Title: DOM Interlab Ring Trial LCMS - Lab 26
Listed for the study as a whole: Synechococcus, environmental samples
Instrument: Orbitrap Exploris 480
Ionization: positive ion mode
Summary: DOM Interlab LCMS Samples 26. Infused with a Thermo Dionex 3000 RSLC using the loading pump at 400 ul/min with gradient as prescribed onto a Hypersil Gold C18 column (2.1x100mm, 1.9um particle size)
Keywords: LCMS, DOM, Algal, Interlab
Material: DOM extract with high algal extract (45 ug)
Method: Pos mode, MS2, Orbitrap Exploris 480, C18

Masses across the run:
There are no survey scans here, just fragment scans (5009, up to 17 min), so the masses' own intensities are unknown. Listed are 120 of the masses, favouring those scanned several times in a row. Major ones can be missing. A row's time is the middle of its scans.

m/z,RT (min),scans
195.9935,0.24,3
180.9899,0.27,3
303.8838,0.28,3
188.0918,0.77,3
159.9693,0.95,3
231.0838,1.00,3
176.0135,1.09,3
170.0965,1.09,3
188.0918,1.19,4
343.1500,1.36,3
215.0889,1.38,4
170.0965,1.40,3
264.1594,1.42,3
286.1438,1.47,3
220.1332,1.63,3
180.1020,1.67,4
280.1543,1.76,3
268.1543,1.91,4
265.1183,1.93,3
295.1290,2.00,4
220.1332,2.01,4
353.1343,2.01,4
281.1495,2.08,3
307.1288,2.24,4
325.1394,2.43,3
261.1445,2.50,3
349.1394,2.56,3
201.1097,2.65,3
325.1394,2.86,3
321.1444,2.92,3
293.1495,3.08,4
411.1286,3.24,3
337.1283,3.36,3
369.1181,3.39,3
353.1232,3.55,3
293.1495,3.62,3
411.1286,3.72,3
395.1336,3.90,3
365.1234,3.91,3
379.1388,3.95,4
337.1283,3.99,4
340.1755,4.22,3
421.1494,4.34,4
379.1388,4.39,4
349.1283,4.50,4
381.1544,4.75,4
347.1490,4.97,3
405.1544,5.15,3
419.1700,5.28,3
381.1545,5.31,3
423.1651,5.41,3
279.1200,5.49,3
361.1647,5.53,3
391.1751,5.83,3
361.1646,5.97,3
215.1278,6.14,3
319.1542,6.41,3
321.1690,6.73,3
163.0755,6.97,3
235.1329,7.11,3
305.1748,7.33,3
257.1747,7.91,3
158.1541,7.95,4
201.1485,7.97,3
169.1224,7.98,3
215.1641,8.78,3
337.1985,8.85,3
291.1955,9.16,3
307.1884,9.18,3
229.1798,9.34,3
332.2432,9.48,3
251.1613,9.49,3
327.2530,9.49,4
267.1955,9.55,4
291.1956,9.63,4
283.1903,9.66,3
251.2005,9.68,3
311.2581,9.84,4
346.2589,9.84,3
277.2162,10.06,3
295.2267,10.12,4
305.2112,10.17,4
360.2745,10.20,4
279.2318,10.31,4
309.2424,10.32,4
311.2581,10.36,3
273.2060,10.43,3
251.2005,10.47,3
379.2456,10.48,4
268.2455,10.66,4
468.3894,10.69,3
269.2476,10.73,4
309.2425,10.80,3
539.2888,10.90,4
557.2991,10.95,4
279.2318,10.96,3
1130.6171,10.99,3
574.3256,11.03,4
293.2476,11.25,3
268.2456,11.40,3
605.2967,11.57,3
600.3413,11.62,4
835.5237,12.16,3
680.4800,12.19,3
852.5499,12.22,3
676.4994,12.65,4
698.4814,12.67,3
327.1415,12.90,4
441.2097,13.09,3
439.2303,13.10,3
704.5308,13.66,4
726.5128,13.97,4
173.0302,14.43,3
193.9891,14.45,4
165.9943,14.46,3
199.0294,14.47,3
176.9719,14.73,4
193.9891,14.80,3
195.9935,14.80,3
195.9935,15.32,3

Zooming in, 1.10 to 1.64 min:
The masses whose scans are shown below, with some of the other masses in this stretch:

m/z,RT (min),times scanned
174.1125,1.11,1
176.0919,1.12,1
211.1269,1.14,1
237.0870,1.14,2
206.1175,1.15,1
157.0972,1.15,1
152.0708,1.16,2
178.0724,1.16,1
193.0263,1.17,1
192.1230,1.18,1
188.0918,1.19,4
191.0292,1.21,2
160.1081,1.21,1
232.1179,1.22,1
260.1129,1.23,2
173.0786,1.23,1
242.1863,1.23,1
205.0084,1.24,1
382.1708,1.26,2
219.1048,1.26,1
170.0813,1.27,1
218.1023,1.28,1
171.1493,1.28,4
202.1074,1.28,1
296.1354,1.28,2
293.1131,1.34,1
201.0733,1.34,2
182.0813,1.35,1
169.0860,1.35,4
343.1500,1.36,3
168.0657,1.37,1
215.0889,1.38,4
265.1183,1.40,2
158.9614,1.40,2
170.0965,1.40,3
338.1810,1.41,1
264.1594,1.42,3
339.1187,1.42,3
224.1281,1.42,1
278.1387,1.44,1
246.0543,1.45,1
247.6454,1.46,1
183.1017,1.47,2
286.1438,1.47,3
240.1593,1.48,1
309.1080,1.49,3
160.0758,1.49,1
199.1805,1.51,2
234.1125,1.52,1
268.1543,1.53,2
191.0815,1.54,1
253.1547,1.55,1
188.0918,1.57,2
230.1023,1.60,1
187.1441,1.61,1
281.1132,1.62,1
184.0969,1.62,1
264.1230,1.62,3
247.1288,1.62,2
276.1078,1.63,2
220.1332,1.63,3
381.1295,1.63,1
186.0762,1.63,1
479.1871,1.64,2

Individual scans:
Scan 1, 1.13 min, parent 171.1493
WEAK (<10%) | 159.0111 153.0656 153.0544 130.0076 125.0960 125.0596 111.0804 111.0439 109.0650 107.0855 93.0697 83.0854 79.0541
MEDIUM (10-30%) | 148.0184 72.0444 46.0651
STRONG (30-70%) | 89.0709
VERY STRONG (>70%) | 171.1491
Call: Likely formula C9H18N2O ([M+H]+, ion C9H19N2O+).
Possible structures for C9H18N2O [M+H]+ (probability): 3-Cyclohexyl-1,1-dimethylurea, CN(C)C(=O)NC1CCCCC1 44% | not listed 56%
Peaks: m/z 46.0651 C2H8N+ | m/z 72.0444 C3H6NO+ loss of C6H13N | m/z 79.0541 C6H7+ | m/z 83.0854 C6H11+ loss of C3H8N2O | m/z 89.0709 C3H9N2O+ loss of C6H10 | m/z 93.0697 C7H9+ | m/z 107.0855 C8H11+ | m/z 111.0804 C7H11O+ loss of C2H8N2 | m/z 125.0960 C8H13O+ loss of CH6N2 | m/z 171.1491 C9H19N2O+ precursor

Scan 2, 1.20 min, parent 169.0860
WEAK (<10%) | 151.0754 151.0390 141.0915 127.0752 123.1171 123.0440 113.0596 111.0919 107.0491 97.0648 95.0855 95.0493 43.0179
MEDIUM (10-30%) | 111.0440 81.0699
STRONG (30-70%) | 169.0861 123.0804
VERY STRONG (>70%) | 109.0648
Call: Likely formula C9H12O3 ([M+H]+, ion C9H13O3+).
Possible structures for C9H12O3 [M+H]+ (probability): 3-methyl-2-(3-oxobutyl)-2H-furan-5-one, CC(=O)CCC1OC(=O)C=C1C 27% | 3,5-dimethyl-5-(2-oxopropyl)furan-2-one, CC(=O)CC1(C)C=C(C)C(=O)O1 14% | CC(=O)CCC1=C(C)COC1=O (in silico) 5% | not listed 54%
Peaks: m/z 43.0179 C2H3O+ | m/z 81.0699 C6H9+ loss of C3H4O3 | m/z 95.0493 C6H7O+ loss of C3H6O2 | m/z 95.0855 C7H11+ loss of C2H2O3 | m/z 107.0491 C7H7O+ loss of C2H6O2 | m/z 109.0648 C7H9O+ loss of C2H4O2 | m/z 111.0440 C6H7O2+ loss of C3H6O | m/z 127.0752 C7H11O2+ loss of C2H2O | m/z 141.0915 C8H13O2+ loss of CO | m/z 151.0754 C9H11O2+ loss of H2O | m/z 169.0861 C9H13O3+ precursor

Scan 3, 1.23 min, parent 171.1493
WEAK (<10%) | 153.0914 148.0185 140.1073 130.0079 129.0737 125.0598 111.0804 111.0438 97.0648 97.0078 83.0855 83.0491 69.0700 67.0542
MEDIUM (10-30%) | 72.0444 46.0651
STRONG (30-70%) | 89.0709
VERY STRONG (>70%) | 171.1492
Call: Likely formula C9H18N2O ([M+H]+, ion C9H19N2O+).
Possible structures for C9H18N2O [M+H]+ (probability): 3-Cyclohexyl-1,1-dimethylurea, CN(C)C(=O)NC1CCCCC1 43% | not listed 57%
Peaks: m/z 46.0651 C2H8N+ | m/z 67.0542 C5H7+ | m/z 69.0700 C5H9+ | m/z 72.0444 C3H6NO+ loss of C6H13N | m/z 83.0491 C5H7O+ loss of C4H12N2 | m/z 83.0855 C6H11+ loss of C3H8N2O | m/z 89.0709 C3H9N2O+ loss of C6H10 | m/z 97.0648 C6H9O+ loss of C3H10N2 | m/z 111.0804 C7H11O+ loss of C2H8N2 | m/z 140.1073 C8H14NO+ loss of CH5N | m/z 171.1492 C9H19N2O+ precursor

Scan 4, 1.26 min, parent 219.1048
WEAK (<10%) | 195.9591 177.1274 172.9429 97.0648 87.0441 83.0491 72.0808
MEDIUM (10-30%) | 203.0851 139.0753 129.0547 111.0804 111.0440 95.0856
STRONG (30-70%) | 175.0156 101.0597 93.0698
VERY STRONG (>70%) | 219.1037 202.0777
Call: Ion formula probably C10H19O3S+. The call may need more than this one scan.
Peaks: m/z 83.0491 C5H7O+ | m/z 87.0441 C4H7O2+ | m/z 93.0698 C7H9+ | m/z 95.0856 C7H11+ | m/z 97.0648 C6H9O+ | m/z 101.0597 C5H9O2+ | m/z 111.0440 C6H7O2+ | m/z 111.0804 C7H11O+ | m/z 129.0547 C6H9O3+ loss of C4H10S | m/z 139.0753 C8H11O2+ | m/z 219.1037 C10H19O3S+ precursor

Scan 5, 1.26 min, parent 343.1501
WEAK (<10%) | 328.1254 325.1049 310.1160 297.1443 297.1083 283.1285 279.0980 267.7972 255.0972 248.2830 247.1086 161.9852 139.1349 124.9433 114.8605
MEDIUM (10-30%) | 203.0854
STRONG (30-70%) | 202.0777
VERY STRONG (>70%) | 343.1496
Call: Ion formula probably C15H23N2O7+. The call may need more than this one scan.

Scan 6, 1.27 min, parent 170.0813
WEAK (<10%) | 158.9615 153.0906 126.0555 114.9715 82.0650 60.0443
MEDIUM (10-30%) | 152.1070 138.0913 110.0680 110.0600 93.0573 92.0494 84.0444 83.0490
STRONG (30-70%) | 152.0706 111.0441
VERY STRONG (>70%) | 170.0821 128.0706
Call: Composition C8H12NO3+; not identified further.
Peaks: m/z 60.0443 C2H6NO+ | m/z 82.0650 C5H8N+ loss of C3H4O3 | m/z 83.0490 C5H7O+ loss of C3H5NO2 | m/z 84.0444 C4H6NO+ loss of C4H6O2 | m/z 92.0494 C6H6N+ loss of C2H6O3 | m/z 93.0573 C6H7N+• | m/z 110.0600 C6H8NO+ loss of C2H4O2 | m/z 111.0441 C6H7O2+ loss of C2H5NO | m/z 126.0555 C6H8NO2+ loss of C2H4O | m/z 128.0706 C6H10NO2+ loss of C2H2O | m/z 152.0706 C8H10NO2+ loss of H2O | m/z 170.0821 C8H12NO3+ precursor

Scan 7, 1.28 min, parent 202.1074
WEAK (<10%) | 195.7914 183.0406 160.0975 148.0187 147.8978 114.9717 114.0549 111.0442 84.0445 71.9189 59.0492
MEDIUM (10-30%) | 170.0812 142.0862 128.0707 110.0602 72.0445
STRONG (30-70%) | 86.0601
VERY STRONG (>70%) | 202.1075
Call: Composition C9H16NO4+; not identified further.
Possible structures for C9H15NO4 [M+H]+ (probability): C=C1OC(OC)CC(NC(C)=O)C1O 7% | COC1COC2C(NC(C)=O)COC12 (in silico) 5% | COC1OC(C)C(NC(C)=O)C2OC12 4% | CCC(=O)NC1COC2C(O)COC12 4% | not listed 80%
Peaks: m/z 59.0492 C3H7O+ | m/z 72.0445 C3H6NO+ | m/z 84.0445 C4H6NO+ | m/z 86.0601 C4H8NO+ | m/z 110.0602 C6H8NO+ loss of C3H8O3 | m/z 111.0442 C6H7O2+ loss of C3H9NO2 | m/z 114.0549 C5H8NO2+ loss of C4H8O2 | m/z 128.0707 C6H10NO2+ loss of C3H6O2 | m/z 142.0862 C7H12NO2+ loss of C2H4O2 | m/z 160.0975 C7H14NO3+ loss of C2H2O | m/z 170.0812 C8H12NO3+ loss of CH4O | m/z 202.1075 C9H16NO4+ precursor

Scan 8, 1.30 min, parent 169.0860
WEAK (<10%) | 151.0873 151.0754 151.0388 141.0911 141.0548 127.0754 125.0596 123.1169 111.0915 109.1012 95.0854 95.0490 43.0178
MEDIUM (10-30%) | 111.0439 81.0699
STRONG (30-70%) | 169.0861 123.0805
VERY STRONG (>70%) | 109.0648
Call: Likely formula C9H12O3 ([M+H]+, ion C9H13O3+).
Possible structures for C9H12O3 [M+H]+ (probability): 3-methyl-2-(3-oxobutyl)-2H-furan-5-one, CC(=O)CCC1OC(=O)C=C1C 27% | 3,5-dimethyl-5-(2-oxopropyl)furan-2-one, CC(=O)CC1(C)C=C(C)C(=O)O1 14% | CC(=O)CCC1=C(C)COC1=O (in silico) 5% | not listed 54%
Peaks: m/z 43.0178 C2H3O+ | m/z 81.0699 C6H9+ loss of C3H4O3 | m/z 95.0854 C7H11+ loss of C2H2O3 | m/z 109.0648 C7H9O+ loss of C2H4O2 | m/z 111.0439 C6H7O2+ loss of C3H6O | m/z 127.0754 C7H11O2+ loss of C2H2O | m/z 141.0911 C8H13O2+ loss of CO | m/z 151.0754 C9H11O2+ loss of H2O | m/z 169.0861 C9H13O3+ precursor

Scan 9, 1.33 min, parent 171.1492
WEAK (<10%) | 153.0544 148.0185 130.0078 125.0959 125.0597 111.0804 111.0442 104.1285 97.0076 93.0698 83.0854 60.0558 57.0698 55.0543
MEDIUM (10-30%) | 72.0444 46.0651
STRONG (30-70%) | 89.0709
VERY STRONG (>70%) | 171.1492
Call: Likely formula C9H18N2O ([M+H]+, ion C9H19N2O+).
Possible structures for C9H18N2O [M+H]+ (probability): 3-Cyclohexyl-1,1-dimethylurea, CN(C)C(=O)NC1CCCCC1 44% | not listed 56%
Peaks: m/z 46.0651 C2H8N+ | m/z 55.0543 C4H7+ | m/z 57.0698 C4H9+ | m/z 72.0444 C3H6NO+ loss of C6H13N | m/z 83.0854 C6H11+ loss of C3H8N2O | m/z 89.0709 C3H9N2O+ loss of C6H10 | m/z 93.0698 C7H9+ | m/z 111.0804 C7H11O+ loss of C2H8N2 | m/z 125.0959 C8H13O+ loss of CH6N2 | m/z 171.1492 C9H19N2O+ precursor

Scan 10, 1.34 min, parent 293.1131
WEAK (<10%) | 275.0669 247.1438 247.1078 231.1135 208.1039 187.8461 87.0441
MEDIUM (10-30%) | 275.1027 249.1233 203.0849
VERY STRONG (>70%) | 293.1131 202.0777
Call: Losses from the precursor: H2O to 275.1027, CO2 to 249.1233. Fragments with one fitting formula: 87.0441 C4H7O2+.

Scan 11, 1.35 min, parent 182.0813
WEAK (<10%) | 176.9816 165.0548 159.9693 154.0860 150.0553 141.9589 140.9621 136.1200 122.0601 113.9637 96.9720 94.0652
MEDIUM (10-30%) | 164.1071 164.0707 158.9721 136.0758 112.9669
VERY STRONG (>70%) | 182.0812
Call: Ion formula probably C9H12NO3+.

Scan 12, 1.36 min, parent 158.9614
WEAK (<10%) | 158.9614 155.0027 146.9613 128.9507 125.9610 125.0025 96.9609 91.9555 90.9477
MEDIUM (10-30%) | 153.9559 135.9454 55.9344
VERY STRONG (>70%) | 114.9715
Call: Reads as salt cluster ion.

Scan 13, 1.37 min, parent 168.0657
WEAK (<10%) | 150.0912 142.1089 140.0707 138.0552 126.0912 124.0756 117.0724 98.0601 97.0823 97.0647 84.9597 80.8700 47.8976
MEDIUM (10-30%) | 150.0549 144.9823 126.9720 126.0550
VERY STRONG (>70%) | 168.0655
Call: Likely formula C8H9NO3 ([M+H]+, ion C8H10NO3+).

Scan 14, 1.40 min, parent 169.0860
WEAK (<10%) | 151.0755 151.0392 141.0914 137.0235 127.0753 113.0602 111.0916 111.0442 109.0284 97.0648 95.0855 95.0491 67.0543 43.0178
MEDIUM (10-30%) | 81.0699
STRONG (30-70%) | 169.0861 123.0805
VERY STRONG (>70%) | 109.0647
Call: Likely formula C9H12O3 ([M+H]+, ion C9H13O3+).
Possible structures for C9H12O3 [M+H]+ (probability): 3-methyl-2-(3-oxobutyl)-2H-furan-5-one, CC(=O)CCC1OC(=O)C=C1C 27% | 3,5-dimethyl-5-(2-oxopropyl)furan-2-one, CC(=O)CC1(C)C=C(C)C(=O)O1 14% | CC(=O)CCC1=C(C)COC1=O (in silico) 5% | not listed 54%
Peaks: m/z 43.0178 C2H3O+ | m/z 81.0699 C6H9+ loss of C3H4O3 | m/z 95.0855 C7H11+ loss of C2H2O3 | m/z 109.0284 C6H5O2+ loss of C3H8O | m/z 109.0647 C7H9O+ loss of C2H4O2 | m/z 111.0442 C6H7O2+ loss of C3H6O | m/z 127.0753 C7H11O2+ loss of C2H2O | m/z 141.0914 C8H13O2+ loss of CO | m/z 151.0755 C9H11O2+ loss of H2O | m/z 169.0861 C9H13O3+ precursor

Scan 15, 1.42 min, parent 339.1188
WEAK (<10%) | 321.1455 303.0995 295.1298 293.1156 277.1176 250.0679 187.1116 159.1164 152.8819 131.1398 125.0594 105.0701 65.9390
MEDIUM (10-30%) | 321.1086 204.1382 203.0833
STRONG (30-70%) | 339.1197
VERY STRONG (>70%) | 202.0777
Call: Losses from the precursor: H2O to 321.1086. Fragments with one fitting formula: 159.1164 C12H15+, 105.0701 C8H9+.

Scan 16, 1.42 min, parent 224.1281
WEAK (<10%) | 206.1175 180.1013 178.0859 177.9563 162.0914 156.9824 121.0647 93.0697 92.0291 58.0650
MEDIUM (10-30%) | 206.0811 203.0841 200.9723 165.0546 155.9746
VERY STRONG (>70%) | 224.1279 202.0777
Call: Ion formula probably C12H18NO3+. The call may need more than this one scan.

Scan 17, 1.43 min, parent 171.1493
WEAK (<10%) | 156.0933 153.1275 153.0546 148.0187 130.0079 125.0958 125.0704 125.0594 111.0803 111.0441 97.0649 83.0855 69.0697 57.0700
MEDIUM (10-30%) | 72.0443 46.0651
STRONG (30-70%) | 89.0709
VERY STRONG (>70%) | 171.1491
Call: Likely formula C9H18N2O ([M+H]+, ion C9H19N2O+).
Possible structures for C9H18N2O [M+H]+ (probability): 3-Cyclohexyl-1,1-dimethylurea, CN(C)C(=O)NC1CCCCC1 44% | not listed 56%
Peaks: m/z 46.0651 C2H8N+ | m/z 57.0700 C4H9+ | m/z 69.0697 C5H9+ | m/z 72.0443 C3H6NO+ loss of C6H13N | m/z 83.0855 C6H11+ loss of C3H8N2O | m/z 89.0709 C3H9N2O+ loss of C6H10 | m/z 97.0649 C6H9O+ loss of C3H10N2 | m/z 111.0803 C7H11O+ loss of C2H8N2 | m/z 125.0958 C8H13O+ loss of CH6N2 | m/z 171.1491 C9H19N2O+ precursor

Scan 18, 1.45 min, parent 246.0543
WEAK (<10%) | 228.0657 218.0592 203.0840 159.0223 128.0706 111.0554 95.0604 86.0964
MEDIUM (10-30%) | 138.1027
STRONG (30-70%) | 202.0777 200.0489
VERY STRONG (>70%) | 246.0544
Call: Losses from the precursor: CH2O2 to 200.0489. Fragments with one fitting formula: 138.1027 C7H12N3+, 111.0554 C5H7N2O+, 95.0604 C5H7N2+.

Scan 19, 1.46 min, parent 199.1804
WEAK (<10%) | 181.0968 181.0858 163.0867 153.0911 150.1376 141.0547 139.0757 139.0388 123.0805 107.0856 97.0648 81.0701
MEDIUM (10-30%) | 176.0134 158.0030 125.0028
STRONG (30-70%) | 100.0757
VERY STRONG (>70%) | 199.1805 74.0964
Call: Likely formula C11H22N2O ([M+H]+, ion C11H23N2O+).
Possible structures for C11H22N2O [M+H]+ (probability): 3-cyclohexyl-1,1-diethylurea, CCN(CC)C(=O)NC1CCCCC1 46% | not listed 54%
Peaks: m/z 74.0964 C4H12N+ | m/z 97.0648 C6H9O+ | m/z 100.0757 C5H10NO+ loss of C6H13N | m/z 199.1805 C11H23N2O+ precursor

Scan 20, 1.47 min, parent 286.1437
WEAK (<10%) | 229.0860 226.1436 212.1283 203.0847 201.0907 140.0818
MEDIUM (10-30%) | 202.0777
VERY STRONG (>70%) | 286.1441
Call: Ion formula probably C17H20NO3+.
Peaks: m/z 229.0860 C14H13O3+ loss of C3H7N | m/z 286.1441 C17H20NO3+ precursor

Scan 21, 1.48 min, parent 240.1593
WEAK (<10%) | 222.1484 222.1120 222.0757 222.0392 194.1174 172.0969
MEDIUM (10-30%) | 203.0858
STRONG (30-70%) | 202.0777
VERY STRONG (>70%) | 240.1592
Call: Ion formula probably C13H22NO3+. The call may need more than this one scan.

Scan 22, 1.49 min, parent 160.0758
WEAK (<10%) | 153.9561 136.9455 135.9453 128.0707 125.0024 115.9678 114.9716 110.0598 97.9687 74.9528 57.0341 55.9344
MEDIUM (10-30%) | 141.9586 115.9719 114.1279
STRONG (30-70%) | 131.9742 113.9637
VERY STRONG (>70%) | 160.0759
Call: Ion formula probably C10H10NO+. The call may need more than this one scan.

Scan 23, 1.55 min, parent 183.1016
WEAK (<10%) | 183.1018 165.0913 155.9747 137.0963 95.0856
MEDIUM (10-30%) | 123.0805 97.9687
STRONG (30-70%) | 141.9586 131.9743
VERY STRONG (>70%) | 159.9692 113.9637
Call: Reads as inorganic or metal-containing ion. A better scan would help confirm this.

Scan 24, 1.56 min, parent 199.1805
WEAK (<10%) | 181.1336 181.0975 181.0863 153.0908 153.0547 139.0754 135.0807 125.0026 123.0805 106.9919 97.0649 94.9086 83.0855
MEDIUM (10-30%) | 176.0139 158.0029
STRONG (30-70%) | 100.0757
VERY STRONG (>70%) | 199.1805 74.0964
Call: Likely formula C11H22N2O ([M+H]+, ion C11H23N2O+).
Possible structures for C11H22N2O [M+H]+ (probability): 3-cyclohexyl-1,1-diethylurea, CCN(CC)C(=O)NC1CCCCC1 46% | not listed 54%
Peaks: m/z 74.0964 C4H12N+ | m/z 83.0855 C6H11+ | m/z 97.0649 C6H9O+ | m/z 100.0757 C5H10NO+ loss of C6H13N | m/z 199.1805 C11H23N2O+ precursor

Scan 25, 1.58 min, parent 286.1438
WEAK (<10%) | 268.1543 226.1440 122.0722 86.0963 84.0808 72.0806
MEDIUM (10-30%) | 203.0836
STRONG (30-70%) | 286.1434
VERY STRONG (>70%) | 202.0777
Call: Ion formula probably C17H20NO3+.
Peaks: m/z 72.0806 C4H10N+ | m/z 86.0963 C5H12N+ | m/z 286.1434 C17H20NO3+ precursor

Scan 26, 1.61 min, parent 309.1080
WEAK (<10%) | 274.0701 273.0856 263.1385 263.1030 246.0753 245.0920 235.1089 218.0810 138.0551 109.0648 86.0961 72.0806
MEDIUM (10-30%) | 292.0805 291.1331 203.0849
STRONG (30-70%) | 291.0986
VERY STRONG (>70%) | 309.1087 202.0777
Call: Ion formula probably C14H17N2O6+. The call may need more than this one scan.

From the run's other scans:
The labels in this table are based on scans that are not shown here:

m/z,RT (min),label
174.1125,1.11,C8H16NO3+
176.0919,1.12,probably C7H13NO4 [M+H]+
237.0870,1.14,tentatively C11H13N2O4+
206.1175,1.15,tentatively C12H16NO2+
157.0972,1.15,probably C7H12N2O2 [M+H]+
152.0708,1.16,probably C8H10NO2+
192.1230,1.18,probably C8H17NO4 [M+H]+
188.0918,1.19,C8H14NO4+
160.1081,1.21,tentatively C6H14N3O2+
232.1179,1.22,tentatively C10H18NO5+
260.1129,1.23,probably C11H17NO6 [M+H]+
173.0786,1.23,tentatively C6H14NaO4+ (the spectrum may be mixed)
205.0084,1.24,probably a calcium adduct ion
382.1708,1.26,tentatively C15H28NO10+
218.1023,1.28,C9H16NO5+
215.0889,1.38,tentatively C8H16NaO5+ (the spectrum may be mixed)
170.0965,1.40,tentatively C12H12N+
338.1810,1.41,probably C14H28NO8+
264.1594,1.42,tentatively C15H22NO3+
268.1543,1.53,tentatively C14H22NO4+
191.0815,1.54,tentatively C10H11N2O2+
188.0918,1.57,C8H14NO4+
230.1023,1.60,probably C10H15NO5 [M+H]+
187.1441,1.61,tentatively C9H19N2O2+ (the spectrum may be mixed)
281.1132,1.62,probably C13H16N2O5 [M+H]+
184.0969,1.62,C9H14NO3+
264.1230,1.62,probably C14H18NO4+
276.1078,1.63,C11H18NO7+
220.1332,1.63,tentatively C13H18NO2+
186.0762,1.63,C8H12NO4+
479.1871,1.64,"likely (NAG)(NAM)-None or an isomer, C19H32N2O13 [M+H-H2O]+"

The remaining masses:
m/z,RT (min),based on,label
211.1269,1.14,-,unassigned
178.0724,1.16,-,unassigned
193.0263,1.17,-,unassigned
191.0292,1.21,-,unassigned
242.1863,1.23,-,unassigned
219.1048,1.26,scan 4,tentatively C10H19O3S+
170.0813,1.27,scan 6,C8H12NO3+
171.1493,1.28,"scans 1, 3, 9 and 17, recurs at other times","probably C9H18N2O [M+H]+ (perhaps background, or a peak's tail)"
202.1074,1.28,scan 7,C9H16NO4+
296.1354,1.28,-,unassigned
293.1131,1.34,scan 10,unassigned
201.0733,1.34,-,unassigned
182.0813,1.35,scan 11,tentatively C9H12NO3+
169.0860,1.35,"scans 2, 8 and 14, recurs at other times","probably C9H12O3 [M+H]+ (perhaps background, or a peak's tail)"
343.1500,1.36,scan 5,tentatively C15H23N2O7+
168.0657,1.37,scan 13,probably C8H9NO3 [M+H]+
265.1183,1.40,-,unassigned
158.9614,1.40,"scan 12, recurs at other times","probably a salt cluster ion (perhaps background, or a peak's tail)"
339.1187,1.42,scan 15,unassigned
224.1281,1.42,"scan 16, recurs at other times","tentatively C12H18NO3+ (perhaps background, or a peak's tail)"
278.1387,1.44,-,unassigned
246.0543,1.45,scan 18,unassigned
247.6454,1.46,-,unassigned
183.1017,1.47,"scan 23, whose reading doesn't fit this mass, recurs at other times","unassigned (perhaps background, or a peak's tail)"
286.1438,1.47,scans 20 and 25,tentatively C17H20NO3+
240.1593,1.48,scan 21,tentatively C13H22NO3+
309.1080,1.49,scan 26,tentatively C14H17N2O6+
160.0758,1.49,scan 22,tentatively C10H10NO+
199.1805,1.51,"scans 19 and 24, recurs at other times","probably C11H22N2O [M+H]+ (perhaps background, or a peak's tail)"
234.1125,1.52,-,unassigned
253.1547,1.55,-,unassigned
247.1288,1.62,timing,probably [M+NH4]+ of the molecule that gives 230.1023 (C10H15NO5)
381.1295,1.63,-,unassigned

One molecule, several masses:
- At 1.60 min, 2 masses probably come from one molecule, C10H15NO5: 230.1023 [M+H]+ and 247.1288 [M+NH4]+.